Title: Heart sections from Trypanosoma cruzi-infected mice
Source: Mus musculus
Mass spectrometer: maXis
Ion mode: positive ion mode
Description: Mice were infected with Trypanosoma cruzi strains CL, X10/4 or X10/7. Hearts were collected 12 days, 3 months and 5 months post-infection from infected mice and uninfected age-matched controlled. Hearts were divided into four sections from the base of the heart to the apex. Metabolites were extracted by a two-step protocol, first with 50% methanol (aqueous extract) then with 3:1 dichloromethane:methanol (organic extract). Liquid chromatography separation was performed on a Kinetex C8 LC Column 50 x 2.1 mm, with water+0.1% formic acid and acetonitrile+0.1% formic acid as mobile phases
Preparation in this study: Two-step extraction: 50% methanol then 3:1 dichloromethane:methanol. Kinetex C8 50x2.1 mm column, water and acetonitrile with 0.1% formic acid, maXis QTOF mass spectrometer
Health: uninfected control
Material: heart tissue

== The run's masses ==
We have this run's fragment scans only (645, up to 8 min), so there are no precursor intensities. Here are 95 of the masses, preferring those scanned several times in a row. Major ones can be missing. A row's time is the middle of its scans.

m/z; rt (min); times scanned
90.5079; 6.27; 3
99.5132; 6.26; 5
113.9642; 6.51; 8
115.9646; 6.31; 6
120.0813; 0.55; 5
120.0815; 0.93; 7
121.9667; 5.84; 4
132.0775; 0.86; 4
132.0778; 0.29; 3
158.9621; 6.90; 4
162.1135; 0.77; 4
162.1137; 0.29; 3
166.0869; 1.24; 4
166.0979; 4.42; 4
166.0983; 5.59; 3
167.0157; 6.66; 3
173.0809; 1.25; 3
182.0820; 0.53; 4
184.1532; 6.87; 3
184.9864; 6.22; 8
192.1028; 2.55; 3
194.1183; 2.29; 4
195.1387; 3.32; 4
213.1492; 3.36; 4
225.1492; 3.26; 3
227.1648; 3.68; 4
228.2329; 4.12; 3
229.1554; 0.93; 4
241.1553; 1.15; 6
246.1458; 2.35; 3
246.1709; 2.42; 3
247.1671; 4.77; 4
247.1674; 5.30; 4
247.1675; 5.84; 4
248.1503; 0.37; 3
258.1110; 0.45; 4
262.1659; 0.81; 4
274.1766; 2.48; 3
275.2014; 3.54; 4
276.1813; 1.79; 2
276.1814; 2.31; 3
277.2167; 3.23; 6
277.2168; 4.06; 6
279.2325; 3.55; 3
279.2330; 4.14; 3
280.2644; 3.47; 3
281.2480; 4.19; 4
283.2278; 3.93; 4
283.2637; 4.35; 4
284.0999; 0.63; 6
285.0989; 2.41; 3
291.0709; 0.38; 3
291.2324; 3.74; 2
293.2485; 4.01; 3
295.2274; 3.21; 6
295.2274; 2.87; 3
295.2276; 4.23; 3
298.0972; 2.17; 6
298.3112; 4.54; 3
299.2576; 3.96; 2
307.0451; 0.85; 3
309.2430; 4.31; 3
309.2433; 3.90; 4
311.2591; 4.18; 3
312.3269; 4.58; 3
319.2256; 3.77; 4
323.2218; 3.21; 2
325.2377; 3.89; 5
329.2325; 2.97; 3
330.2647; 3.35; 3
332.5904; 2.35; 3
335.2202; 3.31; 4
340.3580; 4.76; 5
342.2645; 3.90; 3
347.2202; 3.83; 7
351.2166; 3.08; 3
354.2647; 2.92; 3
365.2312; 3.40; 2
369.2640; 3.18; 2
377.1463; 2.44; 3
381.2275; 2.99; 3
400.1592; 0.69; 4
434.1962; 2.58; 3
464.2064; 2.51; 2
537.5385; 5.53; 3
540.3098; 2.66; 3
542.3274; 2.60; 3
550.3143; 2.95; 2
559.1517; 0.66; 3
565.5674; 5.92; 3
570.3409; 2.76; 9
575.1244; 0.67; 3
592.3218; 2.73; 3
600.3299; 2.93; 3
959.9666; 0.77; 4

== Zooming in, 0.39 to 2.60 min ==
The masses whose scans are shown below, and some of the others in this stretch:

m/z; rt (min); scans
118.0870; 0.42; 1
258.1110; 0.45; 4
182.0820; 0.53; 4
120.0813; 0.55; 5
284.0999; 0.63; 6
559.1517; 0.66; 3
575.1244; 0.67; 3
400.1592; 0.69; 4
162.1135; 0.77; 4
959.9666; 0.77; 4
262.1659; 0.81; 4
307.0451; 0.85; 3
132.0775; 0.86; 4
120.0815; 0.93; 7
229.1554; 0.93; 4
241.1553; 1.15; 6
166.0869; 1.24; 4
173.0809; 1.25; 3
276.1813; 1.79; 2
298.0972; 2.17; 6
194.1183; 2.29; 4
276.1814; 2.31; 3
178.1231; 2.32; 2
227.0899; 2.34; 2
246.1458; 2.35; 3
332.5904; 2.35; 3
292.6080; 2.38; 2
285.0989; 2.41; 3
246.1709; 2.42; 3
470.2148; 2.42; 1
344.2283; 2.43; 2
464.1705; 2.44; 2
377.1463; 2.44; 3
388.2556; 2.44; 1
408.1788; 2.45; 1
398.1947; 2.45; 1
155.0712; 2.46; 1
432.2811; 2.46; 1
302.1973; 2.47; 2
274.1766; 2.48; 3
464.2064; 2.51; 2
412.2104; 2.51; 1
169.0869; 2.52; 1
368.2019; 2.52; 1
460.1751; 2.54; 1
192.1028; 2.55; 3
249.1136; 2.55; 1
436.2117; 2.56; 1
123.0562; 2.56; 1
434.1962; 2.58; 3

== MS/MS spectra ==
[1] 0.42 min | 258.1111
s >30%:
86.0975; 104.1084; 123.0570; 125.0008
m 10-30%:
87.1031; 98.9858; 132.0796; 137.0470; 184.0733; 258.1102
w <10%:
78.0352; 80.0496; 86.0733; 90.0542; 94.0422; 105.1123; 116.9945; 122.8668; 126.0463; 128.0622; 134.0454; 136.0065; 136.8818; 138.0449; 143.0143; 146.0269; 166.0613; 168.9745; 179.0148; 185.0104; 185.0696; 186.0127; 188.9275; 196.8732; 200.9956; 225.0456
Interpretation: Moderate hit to Glycero-3-phosphocholine, C[N+](C)(C)CCOP(=O)([O-])OCC(O)CO; C8H20NO6P as [M+H]+. The formula is firmer than the structure. Alternative with the same formula: LPE O-3:0 (CCCOCC(O)COP(=O)(O)OCCN).
Fragment ions:
- 86.0975 C5H12N+
- 98.9858 H4O4P+
- 104.1084 C5H14NO+
- 125.0008 C2H6O4P+
- 166.0613 C5H13NO3P+ (loss of C3H8O3)
- 184.0733 C5H15NO4P+ (loss of C3H6O2)
- 258.1102 C8H21NO6P+ precursor

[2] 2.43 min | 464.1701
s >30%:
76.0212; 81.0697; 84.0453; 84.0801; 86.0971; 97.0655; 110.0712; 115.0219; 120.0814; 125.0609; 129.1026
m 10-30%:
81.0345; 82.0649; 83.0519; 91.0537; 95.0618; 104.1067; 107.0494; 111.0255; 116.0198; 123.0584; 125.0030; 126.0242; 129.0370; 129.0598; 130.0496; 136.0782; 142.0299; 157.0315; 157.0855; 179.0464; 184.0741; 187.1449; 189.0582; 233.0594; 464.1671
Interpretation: Likely formula C18H29N3O9S ([M+H]+, ion C18H30N3O9S+).
Fragment ions:
- 76.0212 C2H6NS+
- 81.0345 C5H5O+
- 81.0697 C6H9+
- 82.0649 C5H8N+
- 84.0453 C4H6NO+
- 84.0801 C5H10N+
- 86.0971 C5H12N+
- 91.0537 C7H7+
- 95.0618 C5H7N2+
- 97.0655 C6H9O+
- 104.1067 C5H14NO+
- 107.0494 C7H7O+
- 110.0712 C5H8N3+
- 111.0255 C6H7S+
- 115.0219 C5H7OS+
- 120.0814 C8H10N+
- 123.0584 C3H11N2OS+
- 125.0609 C7H9O2+
- 129.0370 C6H9OS+
- 129.1026 C6H13N2O+
- 130.0496 C5H8NO3+
- 136.0782 C5H14NOS+
- 157.0315 C7H9O2S+
- 157.0855 C8H13O3+
- 179.0464 C8H7N2O3+
- 187.1449 C9H19N2O2+
- 189.0582 C8H13O3S+
- 464.1671 C18H30N3O9S+ precursor

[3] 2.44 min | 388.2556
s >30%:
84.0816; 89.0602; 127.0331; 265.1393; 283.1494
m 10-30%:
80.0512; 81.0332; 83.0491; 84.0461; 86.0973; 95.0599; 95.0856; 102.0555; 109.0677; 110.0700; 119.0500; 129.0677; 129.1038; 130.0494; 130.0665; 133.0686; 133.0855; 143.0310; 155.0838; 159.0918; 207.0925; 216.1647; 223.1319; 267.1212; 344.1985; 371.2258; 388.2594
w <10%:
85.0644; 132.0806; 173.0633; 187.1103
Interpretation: Ion formula probably C16H38NO9+. This scan alone may not settle the call. Much of the strong signal is not assigned to this ion.

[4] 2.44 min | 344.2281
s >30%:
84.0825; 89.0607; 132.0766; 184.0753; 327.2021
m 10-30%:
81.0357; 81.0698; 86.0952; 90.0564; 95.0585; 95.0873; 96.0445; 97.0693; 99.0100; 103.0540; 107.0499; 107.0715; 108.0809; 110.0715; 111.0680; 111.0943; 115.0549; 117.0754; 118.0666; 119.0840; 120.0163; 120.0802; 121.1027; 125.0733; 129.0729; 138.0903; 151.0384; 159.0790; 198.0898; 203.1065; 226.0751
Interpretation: Losses from the precursor: NH3 to 327.2021. By mass alone: 121.1027 C9H13+, 115.0549 C9H7+, 90.0564 C3H8NO2+, 89.0607 C4H9O2+, 86.0952 C5H12N+, 84.0825 C5H10N+. Commonly read as 89.0607 (polyethylene glycol unit), 84.0825 (lysine or pipecolate immonium), though other structures fit. Ranked ion formulas (unconfirmed): C18H34NO3S+, score 0.10. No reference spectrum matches.

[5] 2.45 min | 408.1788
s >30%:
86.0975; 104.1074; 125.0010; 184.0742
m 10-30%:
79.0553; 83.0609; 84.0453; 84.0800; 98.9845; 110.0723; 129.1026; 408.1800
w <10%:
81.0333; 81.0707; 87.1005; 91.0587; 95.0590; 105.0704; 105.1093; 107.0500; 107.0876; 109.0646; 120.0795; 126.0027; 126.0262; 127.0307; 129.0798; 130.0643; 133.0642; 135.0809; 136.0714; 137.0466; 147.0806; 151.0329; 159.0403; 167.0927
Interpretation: Ion formula probably C17H31NO8P+.
Fragment ions:
- 79.0553 C6H7+
- 81.0333 C5H5O+
- 81.0707 C6H9+
- 84.0453 C4H6NO+
- 84.0800 C5H10N+
- 86.0975 C5H12N+
- 98.9845 H4O4P+
- 104.1074 C5H14NO+
- 105.0704 C8H9+
- 107.0500 C7H7O+
- 109.0646 C7H9O+
- 120.0795 C8H10N+
- 125.0010 C2H6O4P+
- 130.0643 C9H8N+
- 133.0642 C9H9O+
- 135.0809 C9H11O+
- 147.0806 C10H11O+
- 159.0403 C3H12O5P+
- 167.0927 C6H15O5+
- 408.1800 C17H31NO8P+ precursor

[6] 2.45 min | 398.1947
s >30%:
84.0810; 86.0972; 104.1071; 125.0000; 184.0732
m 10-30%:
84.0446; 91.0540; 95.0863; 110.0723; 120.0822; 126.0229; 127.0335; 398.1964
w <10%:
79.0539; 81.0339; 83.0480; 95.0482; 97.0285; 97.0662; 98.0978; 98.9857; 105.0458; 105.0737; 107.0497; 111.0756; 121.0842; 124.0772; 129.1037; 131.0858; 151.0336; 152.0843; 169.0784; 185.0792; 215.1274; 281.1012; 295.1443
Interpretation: Likely formula C16H32NO8P ([M+H]+, ion C16H33NO8P+).
Fragment ions:
- 79.0539 C6H7+
- 81.0339 C5H5O+
- 83.0480 C5H7O+
- 84.0446 C4H6NO+
- 84.0810 C5H10N+
- 86.0972 C5H12N+
- 91.0540 C7H7+
- 95.0482 C6H7O+
- 95.0863 C7H11+
- 97.0285 C5H5O2+
- 97.0662 C6H9O+
- 98.0978 C6H12N+
- 98.9857 H4O4P+
- 104.1071 C5H14NO+
- 107.0497 C7H7O+
- 120.0822 C8H10N+
- 124.0772 C7H10NO+
- 125.0000 C2H6O4P+
- 131.0858 C10H11+
- 184.0732 C5H15NO4P+
- 215.1274 C11H19O4+
- 398.1964 C16H33NO8P+ precursor

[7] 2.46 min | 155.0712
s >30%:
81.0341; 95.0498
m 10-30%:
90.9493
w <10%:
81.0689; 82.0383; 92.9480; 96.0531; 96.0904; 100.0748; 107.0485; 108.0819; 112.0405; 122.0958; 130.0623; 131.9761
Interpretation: Likely formula C8H10O3 ([M+H]+, ion C8H11O3+).
Possible structures for C8H10O3 [M+H]+ (probability):
- methyl 3-(furan-2-yl)propanoate, COC(=O)CCc1ccco1, p=0.05
- methyl 3-(furan-3-yl)propanoate, COC(=O)CCc1ccoc1, p=0.05
- not listed, p=0.90
Fragment ions:
- 81.0341 C5H5O+ (loss of C3H6O2)
- 95.0498 C6H7O+ (loss of C2H4O2)

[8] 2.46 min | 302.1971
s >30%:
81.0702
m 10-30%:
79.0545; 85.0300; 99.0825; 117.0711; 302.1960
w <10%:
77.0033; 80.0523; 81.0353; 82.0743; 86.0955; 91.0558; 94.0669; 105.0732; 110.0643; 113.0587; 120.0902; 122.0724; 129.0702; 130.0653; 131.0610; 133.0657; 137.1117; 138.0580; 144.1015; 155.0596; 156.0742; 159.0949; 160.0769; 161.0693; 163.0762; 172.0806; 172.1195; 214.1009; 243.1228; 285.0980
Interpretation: The ion is C15H28NO5+. This scan alone may not settle the call.
Fragment ions:
- 79.0545 C6H7+
- 81.0702 C6H9+
- 85.0300 C4H5O2+
- 86.0955 C5H12N+
- 91.0558 C7H7+
- 113.0587 C6H9O2+
- 117.0711 C9H9+
- 129.0702 C10H9+
- 130.0653 C9H8N+
- 133.0657 C9H9O+
- 144.1015 C7H14NO2+
- 160.0769 C10H10NO+
- 243.1228 C12H19O5+ (loss of C3H9N)
- 302.1960 C15H28NO5+ precursor

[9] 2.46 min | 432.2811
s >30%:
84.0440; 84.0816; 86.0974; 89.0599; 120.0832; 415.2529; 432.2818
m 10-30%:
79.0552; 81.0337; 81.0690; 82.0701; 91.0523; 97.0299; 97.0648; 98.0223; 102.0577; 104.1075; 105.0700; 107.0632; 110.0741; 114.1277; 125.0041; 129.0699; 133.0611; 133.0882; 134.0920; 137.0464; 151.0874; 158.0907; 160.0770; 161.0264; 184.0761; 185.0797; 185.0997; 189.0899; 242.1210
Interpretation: Losses from the precursor: NH3 to 415.2529. By mass alone: 114.1277 C7H16N+, 104.1075 C5H14NO+, 97.0299 C5H5O2+, 89.0599 C4H9O2+, 86.0974 C5H12N+, 84.0816 C5H10N+, 79.0552 C6H7+. Commonly read as 104.1075 (choline), 89.0599 (polyethylene glycol unit), 84.0816 (lysine or pipecolate immonium), though other structures fit. Formula: undetermined. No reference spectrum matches.

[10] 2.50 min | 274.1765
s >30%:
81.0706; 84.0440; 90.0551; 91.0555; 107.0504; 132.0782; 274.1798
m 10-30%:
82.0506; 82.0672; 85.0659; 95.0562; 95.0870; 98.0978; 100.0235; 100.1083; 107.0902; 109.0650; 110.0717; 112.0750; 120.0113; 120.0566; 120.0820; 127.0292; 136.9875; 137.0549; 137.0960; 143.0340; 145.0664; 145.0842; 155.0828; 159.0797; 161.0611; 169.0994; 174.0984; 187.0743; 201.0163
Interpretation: Ion formula probably C12H24N3O4+. This scan alone may not settle the call.
Fragment ions:
- 81.0706 C6H9+
- 84.0440 C4H6NO+
- 85.0659 C5H9O+
- 90.0551 C3H8NO2+
- 91.0555 C7H7+
- 95.0870 C7H11+
- 98.0978 C6H12N+
- 107.0504 C7H7O+
- 109.0650 C7H9O+
- 110.0717 C5H8N3+
- 112.0750 C6H10NO+
- 120.0566 C6H6N3+
- 120.0820 C8H10N+
- 137.0549 C3H9N2O4+
- 137.0960 C9H13O+
- 143.0340 C6H7O4+
- 145.0664 C10H9O+
- 155.0828 C7H11N2O2+
- 159.0797 C11H11O+

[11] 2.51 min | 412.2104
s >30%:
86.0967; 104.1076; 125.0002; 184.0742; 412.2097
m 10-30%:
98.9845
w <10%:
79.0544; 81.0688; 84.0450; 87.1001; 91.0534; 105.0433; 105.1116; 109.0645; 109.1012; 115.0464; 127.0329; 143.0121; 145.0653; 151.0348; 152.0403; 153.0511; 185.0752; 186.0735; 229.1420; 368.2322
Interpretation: Tentatively the lipid LPC 9:1;O (C17H34NO8P, [M+H]+).
Fragment ions:
- 81.0688 C6H9+
- 86.0967 C5H12N+
- 98.9845 H4O4P+
- 104.1076 C5H14NO+
- 109.1012 C8H13+
- 125.0002 C2H6O4P+
- 229.1420 C12H21O4+
- 412.2097 C17H35NO8P+ precursor

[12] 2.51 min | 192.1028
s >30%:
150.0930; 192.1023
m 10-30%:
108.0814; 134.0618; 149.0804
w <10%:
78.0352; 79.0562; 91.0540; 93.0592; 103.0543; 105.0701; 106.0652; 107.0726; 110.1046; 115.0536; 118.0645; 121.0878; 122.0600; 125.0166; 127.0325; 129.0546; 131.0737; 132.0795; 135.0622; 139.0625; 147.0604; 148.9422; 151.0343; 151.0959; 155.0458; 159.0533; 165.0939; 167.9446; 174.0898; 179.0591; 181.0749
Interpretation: The ion is C11H14NO2+. This scan alone may not settle the call.
Fragment ions:
- 91.0540 C7H7+
- 105.0701 C8H9+ (loss of C3H5NO2)
- 106.0652 C7H8N+ (loss of C4H6O2)
- 108.0814 C7H10N+ (loss of C4H4O2)
- 115.0536 C9H7+ (loss of C2H7NO2)
- 118.0645 C8H8N+ (loss of C3H6O2)
- 122.0600 C7H8NO+ (loss of C4H6O)
- 132.0795 C9H10N+ (loss of C2H4O2)
- 134.0618 C8H8NO+ (loss of C3H6O)
- 150.0930 C9H12NO+ (loss of C2H2O)
- 174.0898 C11H12NO+ (loss of H2O)
- 192.1023 C11H14NO2+ precursor

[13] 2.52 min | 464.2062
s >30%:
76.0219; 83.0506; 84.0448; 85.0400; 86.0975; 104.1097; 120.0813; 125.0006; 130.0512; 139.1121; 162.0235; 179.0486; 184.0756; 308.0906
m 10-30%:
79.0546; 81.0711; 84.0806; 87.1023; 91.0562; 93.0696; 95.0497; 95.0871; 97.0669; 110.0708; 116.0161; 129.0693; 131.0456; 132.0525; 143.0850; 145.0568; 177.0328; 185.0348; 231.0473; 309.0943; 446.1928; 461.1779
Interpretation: Losses from the precursor: H2O to 446.1928. By mass alone: 120.0813 C8H10N+, 95.0871 C7H11+, 86.0975 C5H12N+, 85.0400 C3H5N2O+, 84.0806 C5H10N+, 84.0448 C4H6NO+, 83.0506 C5H7O+, 81.0711 C6H9+, 79.0546 C6H7+. Commonly read as 120.0813 (phenylalanine immonium), 84.0806 (lysine or pipecolate immonium), 84.0448 (glutamate or glutamine fragment), though other structures fit. Ranked ion formulas (unconfirmed): C19H34N3O8S+, score 0.31. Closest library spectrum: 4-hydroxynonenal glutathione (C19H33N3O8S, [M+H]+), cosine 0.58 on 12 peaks; too weak to name it.

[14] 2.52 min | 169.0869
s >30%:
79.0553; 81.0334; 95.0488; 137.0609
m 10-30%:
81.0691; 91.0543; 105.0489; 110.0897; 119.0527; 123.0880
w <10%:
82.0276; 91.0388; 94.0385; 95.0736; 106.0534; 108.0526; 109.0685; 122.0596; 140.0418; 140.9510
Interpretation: Likely formula C9H12O3 ([M+H]+, ion C9H13O3+).
Fragment ions:
- 79.0553 C6H7+ (loss of C3H6O3)
- 81.0334 C5H5O+ (loss of C4H8O2)
- 81.0691 C6H9+ (loss of C3H4O3)
- 91.0388 C3H7O3+ (loss of C6H6)
- 91.0543 C7H7+ (loss of C2H6O3)
- 95.0488 C6H7O+ (loss of C3H6O2)
- 137.0609 C8H9O2+ (loss of CH4O)

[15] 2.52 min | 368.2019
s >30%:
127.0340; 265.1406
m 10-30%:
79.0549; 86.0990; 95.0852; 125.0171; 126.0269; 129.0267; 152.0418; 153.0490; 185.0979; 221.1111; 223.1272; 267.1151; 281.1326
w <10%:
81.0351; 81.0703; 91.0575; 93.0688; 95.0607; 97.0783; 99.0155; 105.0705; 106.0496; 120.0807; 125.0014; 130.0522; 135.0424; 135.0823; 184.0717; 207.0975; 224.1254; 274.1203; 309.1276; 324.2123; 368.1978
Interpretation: By mass alone: 106.0496 C3H8NO3+, 105.0705 C8H9+, 95.0607 C5H7N2+, 81.0703 C6H9+, 81.0351 C5H5O+, 79.0549 C6H7+. Formula: undetermined. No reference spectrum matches.

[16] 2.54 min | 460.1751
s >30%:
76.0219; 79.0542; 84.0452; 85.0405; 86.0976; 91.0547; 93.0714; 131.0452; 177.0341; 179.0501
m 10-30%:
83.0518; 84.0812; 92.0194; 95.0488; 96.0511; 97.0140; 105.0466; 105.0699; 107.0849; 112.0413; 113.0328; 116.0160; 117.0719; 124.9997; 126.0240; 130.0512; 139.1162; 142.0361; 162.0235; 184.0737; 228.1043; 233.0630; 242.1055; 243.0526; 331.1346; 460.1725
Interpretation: Ion formula probably C19H30N3O8S+.
Possible structures for C19H29N3O8S [M+H]+ (probability):
- CCC=CC=CC(CC(=O)O)SCC(NC(=O)CCC(N)C(=O)O)C(=O)NCC(=O)O (in silico), p=0.10
- not listed, p=0.90
Fragment ions:
- 76.0219 C2H6NS+
- 79.0542 C6H7+
- 84.0452 C4H6NO+
- 84.0812 C5H10N+
- 85.0405 C3H5N2O+
- 86.0976 C5H12N+
- 91.0547 C7H7+
- 93.0714 C7H9+
- 95.0488 C6H7O+
- 105.0466 C3H9N2S+
- 105.0699 C8H9+
- 107.0849 C8H11+
- 116.0160 C4H6NOS+
- 117.0719 C6H13S+
- 124.9997 C4HN2O3+
- 130.0512 C5H8NO3+
- 131.0452 C4H7N2O3+
- 142.0361 C2H8NO6+
- 162.0235 C5H8NO3S+
- 233.0630 C13H13O2S+
- 242.1055 C8H20NO5S+
- 331.1346 C14H23N2O5S+
- 460.1725 C19H30N3O8S+ precursor

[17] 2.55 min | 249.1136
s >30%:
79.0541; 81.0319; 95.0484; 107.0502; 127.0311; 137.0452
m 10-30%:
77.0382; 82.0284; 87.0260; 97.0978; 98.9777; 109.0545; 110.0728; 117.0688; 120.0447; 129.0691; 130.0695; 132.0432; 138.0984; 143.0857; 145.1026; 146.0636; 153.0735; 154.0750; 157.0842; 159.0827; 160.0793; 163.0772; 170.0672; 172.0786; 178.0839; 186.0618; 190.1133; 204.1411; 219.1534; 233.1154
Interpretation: The ion is C14H17O4+. This scan alone may not settle the call. Much of the strong signal is not assigned to this ion.

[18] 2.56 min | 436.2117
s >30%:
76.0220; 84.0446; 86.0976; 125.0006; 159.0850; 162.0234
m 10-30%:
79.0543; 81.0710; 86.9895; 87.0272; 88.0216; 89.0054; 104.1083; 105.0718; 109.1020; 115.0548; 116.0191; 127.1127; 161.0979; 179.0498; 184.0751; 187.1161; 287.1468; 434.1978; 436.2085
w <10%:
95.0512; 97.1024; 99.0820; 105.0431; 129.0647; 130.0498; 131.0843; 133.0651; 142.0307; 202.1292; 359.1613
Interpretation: Likely formula C18H33N3O7S ([M+H]+, ion C18H34N3O7S+).
Possible structures for C18H33N3O7S [M+H]+ (probability):
- NC(CCC(=O)NC(CSCCCCCCCCO)C(=O)NCC(=O)O)C(=O)O (in silico), p=0.06
- CCCCCC(CCO)SCC(NC(=O)CCC(N)C(=O)O)C(=O)NCC(=O)O (in silico), p=0.05
- Glutamyl-S-(C8H17O)-cysteinylglycine, CCCCCCCC(O)SCC(NC(=O)CCC(N)C(=O)O)C(=O)NCC(=O)O, p=0.03
- not listed, p=0.86
Fragment ions:
- 76.0220 C2H6NS+
- 79.0543 C6H7+
- 81.0710 C6H9+
- 84.0446 C4H6NO+
- 86.0976 C5H12N+
- 86.9895 C3H3OS+
- 87.0272 C4H7S+
- 88.0216 C3H6NS+
- 89.0054 C3H5OS+
- 97.1024 C7H13+
- 99.0820 C6H11O+
- 104.1083 C5H14NO+
- 105.0718 C5H13S+
- 109.1020 C8H13+
- 115.0548 C9H7+
- 127.1127 C8H15O+
- 129.0647 C5H9N2O2+
- 130.0498 C5H8NO3+
- 131.0843 C10H11+
- 133.0651 C9H9O+
- 142.0307 C6H8NOS+
- 159.0850 C8H15OS+
- 162.0234 C5H8NO3S+
- 187.1161 C10H19OS+
- 287.1468 C14H23O6+
- 359.1613 C16H27N2O5S+ (loss of C2H7NO2)
- 436.2085 C18H34N3O7S+ precursor

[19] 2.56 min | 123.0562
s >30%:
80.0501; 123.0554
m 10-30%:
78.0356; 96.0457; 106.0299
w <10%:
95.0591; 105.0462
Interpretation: Likely Nicotinamide, NC(=O)c1cccnc1 (C6H6N2O, [M+H]+). This scan alone may not settle the call.
Possible structures for C6H6N2O [M+H]+ (probability):
- Nicotinamide, NC(=O)c1cccnc1, p=0.72
- not listed, p=0.28
Fragment ions:
- 80.0501 C5H6N+ (loss of HNCO)
- 96.0457 C5H6NO+ (loss of HCN)
- 105.0462 C6H5N2+ (loss of H2O)
- 106.0299 C6H4NO+ (loss of NH3)
- 123.0554 C6H7N2O+ precursor

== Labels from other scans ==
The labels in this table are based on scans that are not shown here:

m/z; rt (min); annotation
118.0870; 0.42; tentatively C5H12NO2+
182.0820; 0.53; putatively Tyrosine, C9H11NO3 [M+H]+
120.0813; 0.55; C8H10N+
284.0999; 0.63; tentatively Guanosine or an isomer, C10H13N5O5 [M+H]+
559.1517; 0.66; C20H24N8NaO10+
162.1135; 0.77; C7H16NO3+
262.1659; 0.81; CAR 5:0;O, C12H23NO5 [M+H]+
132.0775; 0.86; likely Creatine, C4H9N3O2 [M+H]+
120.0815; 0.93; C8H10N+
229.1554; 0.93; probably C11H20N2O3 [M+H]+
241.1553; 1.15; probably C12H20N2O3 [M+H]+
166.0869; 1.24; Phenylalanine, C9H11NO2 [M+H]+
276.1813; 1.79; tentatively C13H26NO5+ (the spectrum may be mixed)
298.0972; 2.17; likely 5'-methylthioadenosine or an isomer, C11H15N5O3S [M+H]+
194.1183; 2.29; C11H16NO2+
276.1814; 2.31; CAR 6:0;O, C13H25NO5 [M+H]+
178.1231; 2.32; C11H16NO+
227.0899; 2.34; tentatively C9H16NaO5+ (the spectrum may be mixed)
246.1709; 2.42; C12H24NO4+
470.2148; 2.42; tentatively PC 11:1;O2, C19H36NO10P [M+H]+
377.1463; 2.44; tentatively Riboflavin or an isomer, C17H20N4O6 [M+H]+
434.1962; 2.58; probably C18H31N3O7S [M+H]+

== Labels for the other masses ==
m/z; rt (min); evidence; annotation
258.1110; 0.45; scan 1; tentatively Glycero-3-phosphocholine or an isomer, C8H20NO6P [M+H]+
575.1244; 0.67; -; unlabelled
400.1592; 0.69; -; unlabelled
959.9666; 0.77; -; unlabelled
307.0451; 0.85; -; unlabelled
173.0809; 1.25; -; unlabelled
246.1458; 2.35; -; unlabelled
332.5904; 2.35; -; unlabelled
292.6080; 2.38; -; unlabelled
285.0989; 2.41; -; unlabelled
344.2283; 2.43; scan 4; unlabelled
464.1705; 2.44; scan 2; probably C18H29N3O9S [M+H]+
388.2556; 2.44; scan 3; tentatively C16H38NO9+ (the spectrum may be mixed)
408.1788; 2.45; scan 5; tentatively C17H31NO8P+
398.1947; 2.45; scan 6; probably C16H32NO8P [M+H]+
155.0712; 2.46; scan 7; probably C8H10O3 [M+H]+
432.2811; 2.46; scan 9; unlabelled
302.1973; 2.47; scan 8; probably C15H28NO5+
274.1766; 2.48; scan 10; tentatively C12H24N3O4+
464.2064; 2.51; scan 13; unlabelled
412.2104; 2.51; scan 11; tentatively LPC 9:1;O, C17H34NO8P [M+H]+
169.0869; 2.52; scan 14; probably C9H12O3 [M+H]+
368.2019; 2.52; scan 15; unlabelled
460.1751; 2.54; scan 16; tentatively C19H30N3O8S+
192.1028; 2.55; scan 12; probably C11H14NO2+
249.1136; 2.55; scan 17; probably C14H17O4+ (the spectrum may be mixed)
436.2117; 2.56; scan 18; probably C18H33N3O7S [M+H]+
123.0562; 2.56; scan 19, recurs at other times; likely Nicotinamide, C6H6N2O [M+H]+ (perhaps background, or a peak's tail)